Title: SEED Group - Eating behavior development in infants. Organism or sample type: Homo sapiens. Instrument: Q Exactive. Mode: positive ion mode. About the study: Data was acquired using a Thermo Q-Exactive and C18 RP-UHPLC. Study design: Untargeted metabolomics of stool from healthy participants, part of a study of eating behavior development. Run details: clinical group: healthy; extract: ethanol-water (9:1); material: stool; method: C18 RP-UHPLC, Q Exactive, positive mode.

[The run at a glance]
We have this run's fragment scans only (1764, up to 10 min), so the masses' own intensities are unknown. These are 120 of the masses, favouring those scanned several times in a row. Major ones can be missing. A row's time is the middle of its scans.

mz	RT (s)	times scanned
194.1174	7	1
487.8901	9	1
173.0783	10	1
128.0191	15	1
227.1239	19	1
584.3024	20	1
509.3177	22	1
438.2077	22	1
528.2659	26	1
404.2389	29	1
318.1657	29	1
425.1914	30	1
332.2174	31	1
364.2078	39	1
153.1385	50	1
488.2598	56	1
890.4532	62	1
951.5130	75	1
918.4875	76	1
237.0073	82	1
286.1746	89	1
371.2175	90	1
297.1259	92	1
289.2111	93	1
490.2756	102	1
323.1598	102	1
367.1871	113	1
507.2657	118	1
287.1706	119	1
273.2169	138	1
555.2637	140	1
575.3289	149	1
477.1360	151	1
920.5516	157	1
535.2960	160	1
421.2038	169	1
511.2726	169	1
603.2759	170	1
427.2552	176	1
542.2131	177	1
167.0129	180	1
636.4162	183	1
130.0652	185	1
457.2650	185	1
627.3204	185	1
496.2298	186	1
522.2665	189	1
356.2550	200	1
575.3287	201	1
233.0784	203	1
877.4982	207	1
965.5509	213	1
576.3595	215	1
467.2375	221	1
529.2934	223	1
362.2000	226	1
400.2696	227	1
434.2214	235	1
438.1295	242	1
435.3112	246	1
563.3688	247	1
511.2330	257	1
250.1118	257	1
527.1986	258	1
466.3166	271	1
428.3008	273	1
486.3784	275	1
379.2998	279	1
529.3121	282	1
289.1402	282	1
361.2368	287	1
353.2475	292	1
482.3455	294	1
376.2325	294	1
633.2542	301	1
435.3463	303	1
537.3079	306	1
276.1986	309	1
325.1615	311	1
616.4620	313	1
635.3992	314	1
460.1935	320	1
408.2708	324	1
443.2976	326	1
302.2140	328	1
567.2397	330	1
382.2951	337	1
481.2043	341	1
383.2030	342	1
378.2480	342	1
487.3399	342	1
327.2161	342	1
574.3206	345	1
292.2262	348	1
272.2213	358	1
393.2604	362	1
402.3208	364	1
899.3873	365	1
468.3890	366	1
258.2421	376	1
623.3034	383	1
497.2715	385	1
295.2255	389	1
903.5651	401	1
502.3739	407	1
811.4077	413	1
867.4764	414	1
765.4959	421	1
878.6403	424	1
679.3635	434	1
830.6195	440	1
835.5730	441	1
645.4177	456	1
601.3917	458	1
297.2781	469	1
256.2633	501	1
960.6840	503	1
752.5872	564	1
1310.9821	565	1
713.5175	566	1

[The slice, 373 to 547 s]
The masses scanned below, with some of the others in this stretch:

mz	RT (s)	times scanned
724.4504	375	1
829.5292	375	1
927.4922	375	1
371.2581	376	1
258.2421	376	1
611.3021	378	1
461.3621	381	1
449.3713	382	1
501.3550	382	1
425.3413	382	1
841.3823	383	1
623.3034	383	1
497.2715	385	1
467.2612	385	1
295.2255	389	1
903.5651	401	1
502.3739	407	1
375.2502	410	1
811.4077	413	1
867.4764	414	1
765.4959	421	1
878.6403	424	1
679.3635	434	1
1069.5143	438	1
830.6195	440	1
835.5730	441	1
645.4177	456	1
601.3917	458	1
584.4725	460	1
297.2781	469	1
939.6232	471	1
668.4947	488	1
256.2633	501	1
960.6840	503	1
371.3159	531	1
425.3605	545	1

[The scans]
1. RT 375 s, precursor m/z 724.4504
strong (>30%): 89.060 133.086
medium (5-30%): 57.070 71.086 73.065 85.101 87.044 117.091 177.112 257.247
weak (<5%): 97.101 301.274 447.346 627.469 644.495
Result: Tentatively CCCCCCCCCCCCOCCOCCOCCOCCOCCOCCOCCOCCOCCOCCOS(=O)(=O)O or a related isomer (C32H66O14S, [M+NH4]+). Likely class: Organic sulfuric acids and derivatives.
Peak assignments: m/z 627.469 C32H67O11+ | m/z 257.247 C16H33O2+ | m/z 177.112 C8H17O4+ | m/z 133.086 C6H13O3+ | m/z 117.091 C6H13O2+ | m/z 89.060 C4H9O2+ | m/z 87.044 C4H7O2+ | m/z 85.101 C6H13+ | m/z 73.065 C4H9O+ | m/z 71.086 C5H11+ | m/z 57.070 C4H9+

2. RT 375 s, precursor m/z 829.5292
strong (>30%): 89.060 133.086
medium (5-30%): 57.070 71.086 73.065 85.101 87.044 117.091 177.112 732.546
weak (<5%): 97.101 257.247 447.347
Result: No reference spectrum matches. Formula: undetermined. Fragments with one fitting formula: 89.060 C4H9O2+, 87.044 C4H7O2+, 85.101 C6H13+, 73.065 C4H9O+, 71.086 C5H11+, 57.070 C4H9+. Often a marker: 89.060 (polyethylene glycol unit); isomers are possible.

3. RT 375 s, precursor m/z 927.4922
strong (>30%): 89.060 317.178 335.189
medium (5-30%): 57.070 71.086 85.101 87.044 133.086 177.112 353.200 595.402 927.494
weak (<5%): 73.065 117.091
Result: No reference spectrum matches. Formula: undetermined. Fragments with one fitting formula: 89.060 C4H9O2+, 87.044 C4H7O2+, 85.101 C6H13+, 71.086 C5H11+, 57.070 C4H9+. Often a marker: 89.060 (polyethylene glycol unit); isomers are possible.

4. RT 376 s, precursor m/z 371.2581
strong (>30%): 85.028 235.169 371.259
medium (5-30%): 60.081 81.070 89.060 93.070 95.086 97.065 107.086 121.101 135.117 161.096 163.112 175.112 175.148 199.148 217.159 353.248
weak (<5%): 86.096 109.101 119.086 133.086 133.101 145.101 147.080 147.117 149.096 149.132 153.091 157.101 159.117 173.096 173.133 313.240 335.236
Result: Tentatively 3-oxochola-4,6-dien-24-oate, CC(CCC(=O)O)C1CCC2C3C=CC4=CC(=O)CCC4(C)C3CCC12C (C24H34O3, [M+H]+). Likely class: Steroids and steroid derivatives.
Peak assignments: m/z 371.259 precursor | m/z 353.248 C24H33O2+ | m/z 335.236 C24H31O+ | m/z 235.169 C15H23O2+ | m/z 217.159 C15H21O+ | m/z 199.148 C15H19+ | m/z 175.148 C13H19+ | m/z 175.112 C12H15O+ | m/z 173.133 C13H17+ | m/z 173.096 C12H13O+ | m/z 163.112 C11H15O+ | m/z 161.096 C11H13O+ | m/z 159.117 C12H15+ | m/z 157.101 C12H13+ | m/z 153.091 C9H13O2+ | m/z 149.096 C10H13O+ | m/z 147.117 C11H15+ | m/z 147.080 C10H11O+ | m/z 135.117 C10H15+ | m/z 133.101 C10H13+ | m/z 121.101 C9H13+ | m/z 119.086 C9H11+ | m/z 109.101 C8H13+ | m/z 107.086 C8H11+ | m/z 97.065 C6H9O+ | m/z 95.086 C7H11+ | m/z 93.070 C7H9+ | m/z 85.028 C4H5O2+ | m/z 81.070 C6H9+
Candidates for C24H34O3 [M+H]+, with the chance of each: 3-oxochola-4,6-dien-24-oate, CC(CCC(=O)O)C1CCC2C3C=CC4=CC(=O)CCC4(C)C3CCC12C: 0.57 | CC(CCC(=O)O)C1CCC2C3C=CC4=CCCC(=O)C4(C)C3CCC12C: 0.06 | CC(CC(=O)O)C1CCC2C3C=CC4=CC(=O)CC(C)C4(C)C3CCC12C: 0.04 | something else: 0.33

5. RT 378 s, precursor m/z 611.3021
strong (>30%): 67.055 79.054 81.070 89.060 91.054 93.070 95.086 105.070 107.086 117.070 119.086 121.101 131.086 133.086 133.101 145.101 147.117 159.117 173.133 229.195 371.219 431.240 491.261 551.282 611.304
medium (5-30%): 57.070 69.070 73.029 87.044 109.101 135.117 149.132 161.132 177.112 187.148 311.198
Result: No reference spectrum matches. Ranked ion formulas (unconfirmed): C29H48NaO12+ 0.19. Mass differences fit C2H4O2 to 551.282, C6H12O6 to 431.240. Fragments with one fitting formula: 173.133 C13H17+, 161.132 C12H17+, 159.117 C12H15+, 149.132 C11H17+, 147.117 C11H15+, 145.101 C11H13+, 135.117 C10H15+, 133.101 C10H13+, 131.086 C10H11+, 121.101 C9H13+, 119.086 C9H11+, 117.070 C9H9+, 109.101 C8H13+, 107.086 C8H11+, 105.070 C8H9+, 95.086 C7H11+, 93.070 C7H9+, 91.054 C7H7+, 89.060 C4H9O2+, 87.044 C4H7O2+, 81.070 C6H9+, 79.054 C6H7+, 73.029 C3H5O2+, 69.070 C5H9+, 67.055 C5H7+, 57.070 C4H9+. Often a marker: 91.054 (benzyl or tropylium), 89.060 (polyethylene glycol unit); isomers are possible.

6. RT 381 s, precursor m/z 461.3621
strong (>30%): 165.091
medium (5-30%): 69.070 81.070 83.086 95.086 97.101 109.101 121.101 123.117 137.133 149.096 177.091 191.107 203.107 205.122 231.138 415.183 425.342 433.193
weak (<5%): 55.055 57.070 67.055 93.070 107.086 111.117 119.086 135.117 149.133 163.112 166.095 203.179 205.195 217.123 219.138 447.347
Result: Tentatively 13'-carboxy-alpha-tocopherol, Cc1c(C)c2c(c(C)c1O)CCC(C)(CCCC(C)CCCC(C)CCCC(C)C(=O)O)O2 or a related isomer (C29H48O4, [M+H]+). Likely class: Prenol lipids.
Peak assignments: m/z 425.342 C29H45O2+ | m/z 231.138 C15H19O2+ | m/z 205.195 C15H25+ | m/z 205.122 C13H17O2+ | m/z 203.107 C13H15O2+ | m/z 191.107 C12H15O2+ | m/z 177.091 C11H13O2+ | m/z 165.091 C10H13O2+ | m/z 149.133 C11H17+ | m/z 149.096 C10H13O+ | m/z 137.133 C10H17+ | m/z 135.117 C10H15+ | m/z 123.117 C9H15+ | m/z 121.101 C9H13+ | m/z 111.117 C8H15+ | m/z 109.101 C8H13+ | m/z 97.101 C7H13+ | m/z 95.086 C7H11+ | m/z 93.070 C7H9+ | m/z 83.086 C6H11+ | m/z 81.070 C6H9+ | m/z 69.070 C5H9+
Candidates for C29H48O4 [M+H]+, with the chance of each: 13'-carboxy-alpha-tocopherol, Cc1c(C)c2c(c(C)c1O)CCC(C)(CCCC(C)CCCC(C)CCCC(C)C(=O)O)O2: 0.32 | something else: 0.68

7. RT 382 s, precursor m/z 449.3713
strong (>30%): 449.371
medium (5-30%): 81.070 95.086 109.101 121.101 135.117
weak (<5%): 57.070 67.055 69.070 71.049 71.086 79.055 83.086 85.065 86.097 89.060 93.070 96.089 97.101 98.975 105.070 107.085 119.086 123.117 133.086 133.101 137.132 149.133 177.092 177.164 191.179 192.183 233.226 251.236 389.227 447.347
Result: Ion C25H50N2NaO3+, likely [M+Na]+ of C25H50N2O3; structure open. This ion alone may not settle the call.
Peak assignments: m/z 449.371 precursor | m/z 251.236 C17H31O+ | m/z 233.226 C17H29+ | m/z 191.179 C14H23+ | m/z 177.164 C13H21+ | m/z 177.092 C11H13O2+ | m/z 149.133 C11H17+ | m/z 137.132 C10H17+ | m/z 135.117 C10H15+ | m/z 133.101 C10H13+ | m/z 123.117 C9H15+ | m/z 121.101 C9H13+ | m/z 119.086 C9H11+ | m/z 109.101 C8H13+ | m/z 107.085 C8H11+ | m/z 105.070 C8H9+ | m/z 97.101 C7H13+ | m/z 95.086 C7H11+ | m/z 93.070 C7H9+ | m/z 86.097 C5H12N+ | m/z 85.065 C5H9O+ | m/z 83.086 C6H11+ | m/z 81.070 C6H9+ | m/z 79.055 C6H7+ | m/z 71.086 C5H11+ | m/z 71.049 C4H7O+ | m/z 69.070 C5H9+ | m/z 67.055 C5H7+ | m/z 57.070 C4H9+

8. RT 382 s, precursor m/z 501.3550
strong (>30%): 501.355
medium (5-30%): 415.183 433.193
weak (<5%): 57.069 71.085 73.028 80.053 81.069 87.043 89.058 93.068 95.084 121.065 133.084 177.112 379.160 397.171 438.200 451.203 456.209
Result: Ion formula C29H50NaO5+; adduct and structure open. This ion alone may not settle the call.

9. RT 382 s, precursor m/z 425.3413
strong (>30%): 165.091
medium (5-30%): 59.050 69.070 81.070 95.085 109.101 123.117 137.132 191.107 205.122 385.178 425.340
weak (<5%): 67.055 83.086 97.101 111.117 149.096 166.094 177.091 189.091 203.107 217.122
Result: Elutes with scan 6, and the two masses fit one molecule, C29H48O4, as [M+H]+ there and [M+H-2H2O]+ here. Without that clue: Tentatively alpha-Tocotrienol, CC(C)=CCCC(C)=CCCC(C)=CCCC1(C)CCc2c(C)c(O)c(C)c(C)c2O1 (C29H44O2, [M+H]+). Likely class: Prenol lipids.
Peak assignments: m/z 425.340 precursor | m/z 205.122 C13H17O2+ | m/z 203.107 C13H15O2+ | m/z 191.107 C12H15O2+ | m/z 165.091 C10H13O2+ | m/z 137.132 C10H17+ | m/z 123.117 C9H15+ | m/z 109.101 C8H13+ | m/z 95.085 C7H11+ | m/z 83.086 C6H11+ | m/z 81.070 C6H9+ | m/z 69.070 C5H9+ | m/z 59.050 C3H7O+
Candidates for C29H44O2 [M+H]+, with the chance of each: alpha-Tocotrienol, CC(C)=CCCC(C)=CCCC(C)=CCCC1(C)CCc2c(C)c(O)c(C)c(C)c2O1: 0.67 | C=CC(=C(C)CCC=C(C)CCCC(C)C)C1(C)CCc2c(C)c(O)c(C)c(C)c2O1: 0.03 | something else: 0.30

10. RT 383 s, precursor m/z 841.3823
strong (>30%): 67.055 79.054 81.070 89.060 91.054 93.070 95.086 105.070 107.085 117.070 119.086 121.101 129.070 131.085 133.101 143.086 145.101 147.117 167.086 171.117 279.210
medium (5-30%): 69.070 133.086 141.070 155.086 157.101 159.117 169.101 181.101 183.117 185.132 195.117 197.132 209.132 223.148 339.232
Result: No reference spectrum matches. Formula: undetermined. Fragments with one fitting formula: 171.117 C13H15+, 169.101 C13H13+, 159.117 C12H15+, 157.101 C12H13+, 155.086 C12H11+, 147.117 C11H15+, 145.101 C11H13+, 143.086 C11H11+, 141.070 C11H9+, 133.101 C10H13+, 131.085 C10H11+, 129.070 C10H9+, 121.101 C9H13+, 119.086 C9H11+, 117.070 C9H9+, 107.085 C8H11+, 105.070 C8H9+, 95.086 C7H11+, 93.070 C7H9+, 91.054 C7H7+, 89.060 C4H9O2+, 81.070 C6H9+, 79.054 C6H7+, 69.070 C5H9+, 67.055 C5H7+. Often a marker: 91.054 (benzyl or tropylium), 89.060 (polyethylene glycol unit); isomers are possible.

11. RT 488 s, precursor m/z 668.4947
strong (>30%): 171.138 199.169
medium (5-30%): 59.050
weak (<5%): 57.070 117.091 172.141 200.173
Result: Tentatively CCCCCCCCCC(=O)OCCOCCOCCOCCOCCOCCOCCOCCOC(=O)CCCCCCC (C34H66O11, [M+NH4]+).
Peak assignments: m/z 199.169 C12H23O2+ | m/z 171.138 C10H19O2+ | m/z 59.050 C3H7O+ | m/z 57.070 C4H9+
Candidates for C34H66O11 [M+NH4]+, with the chance of each: CCCCCCCCCC(=O)OCCOCCOCCOCCOCCOCCOCCOCCOC(=O)CCCCCCC: 0.52 | CCCCCCCCCC(=O)OCCOCCOCCOCCOCCOCCOCCOCCOC(=O)C(CC)CCCC: 0.18 | something else: 0.30

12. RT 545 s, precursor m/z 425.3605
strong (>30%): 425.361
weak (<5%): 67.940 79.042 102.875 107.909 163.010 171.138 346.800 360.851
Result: Tentative composition C24H50NaO4+. This ion alone may not settle the call.

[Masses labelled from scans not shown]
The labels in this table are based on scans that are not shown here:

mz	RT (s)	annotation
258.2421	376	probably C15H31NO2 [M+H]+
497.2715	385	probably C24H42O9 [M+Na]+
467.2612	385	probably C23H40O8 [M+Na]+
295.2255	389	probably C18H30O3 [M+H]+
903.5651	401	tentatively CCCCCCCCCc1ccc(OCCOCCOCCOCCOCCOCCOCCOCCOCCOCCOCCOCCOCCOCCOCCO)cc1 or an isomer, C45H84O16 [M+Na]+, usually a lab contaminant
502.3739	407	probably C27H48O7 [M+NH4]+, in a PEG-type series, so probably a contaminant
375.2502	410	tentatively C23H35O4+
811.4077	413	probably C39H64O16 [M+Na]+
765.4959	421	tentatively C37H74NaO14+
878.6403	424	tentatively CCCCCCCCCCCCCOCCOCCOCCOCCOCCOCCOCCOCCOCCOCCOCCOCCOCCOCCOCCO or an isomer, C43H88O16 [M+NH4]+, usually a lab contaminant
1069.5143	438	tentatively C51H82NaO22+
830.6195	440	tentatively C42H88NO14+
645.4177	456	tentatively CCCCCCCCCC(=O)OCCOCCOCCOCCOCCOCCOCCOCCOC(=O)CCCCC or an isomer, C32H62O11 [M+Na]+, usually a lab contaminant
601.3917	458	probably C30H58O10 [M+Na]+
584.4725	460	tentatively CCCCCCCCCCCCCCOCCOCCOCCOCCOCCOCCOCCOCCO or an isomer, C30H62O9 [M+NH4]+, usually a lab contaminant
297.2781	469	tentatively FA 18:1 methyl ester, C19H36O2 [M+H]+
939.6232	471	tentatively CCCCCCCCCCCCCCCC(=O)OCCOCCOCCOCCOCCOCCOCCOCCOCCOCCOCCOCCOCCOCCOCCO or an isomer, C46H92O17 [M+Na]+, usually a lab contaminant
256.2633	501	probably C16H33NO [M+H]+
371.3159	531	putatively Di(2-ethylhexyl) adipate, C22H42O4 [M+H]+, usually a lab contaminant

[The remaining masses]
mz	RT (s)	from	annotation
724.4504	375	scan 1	tentatively CCCCCCCCCCCCOCCOCCOCCOCCOCCOCCOCCOCCOCCOCCOS(=O)(=O)O or an isomer, C32H66O14S [M+NH4]+, usually a lab contaminant
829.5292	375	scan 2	unknown
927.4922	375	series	probably a PEG-type polymer or detergent, one of a series 44.026 Da apart in neutral mass
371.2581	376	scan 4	tentatively 3-oxochola-4,6-dien-24-oate, C24H34O3 [M+H]+
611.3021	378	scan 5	unknown
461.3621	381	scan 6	tentatively 13'-carboxy-alpha-tocopherol or an isomer, C29H48O4 [M+H]+
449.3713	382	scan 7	probably C25H50N2O3 [M+Na]+
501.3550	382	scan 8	probably C29H50NaO5+
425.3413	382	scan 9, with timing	tentatively alpha-Tocotrienol, C29H44O2 [M+H]+, though it may just be [M+H-2H2O]+ of the molecule that gives 461.3621 (tentatively 13'-carboxy-alpha-tocopherol or an isomer)
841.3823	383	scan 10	unknown
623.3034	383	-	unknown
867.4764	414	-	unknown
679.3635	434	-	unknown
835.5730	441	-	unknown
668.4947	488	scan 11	tentatively CCCCCCCCCC(=O)OCCOCCOCCOCCOCCOCCOCCOCCOC(=O)CCCCCCC, C34H66O11 [M+NH4]+, usually a lab contaminant
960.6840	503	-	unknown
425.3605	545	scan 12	tentatively C24H50NaO4+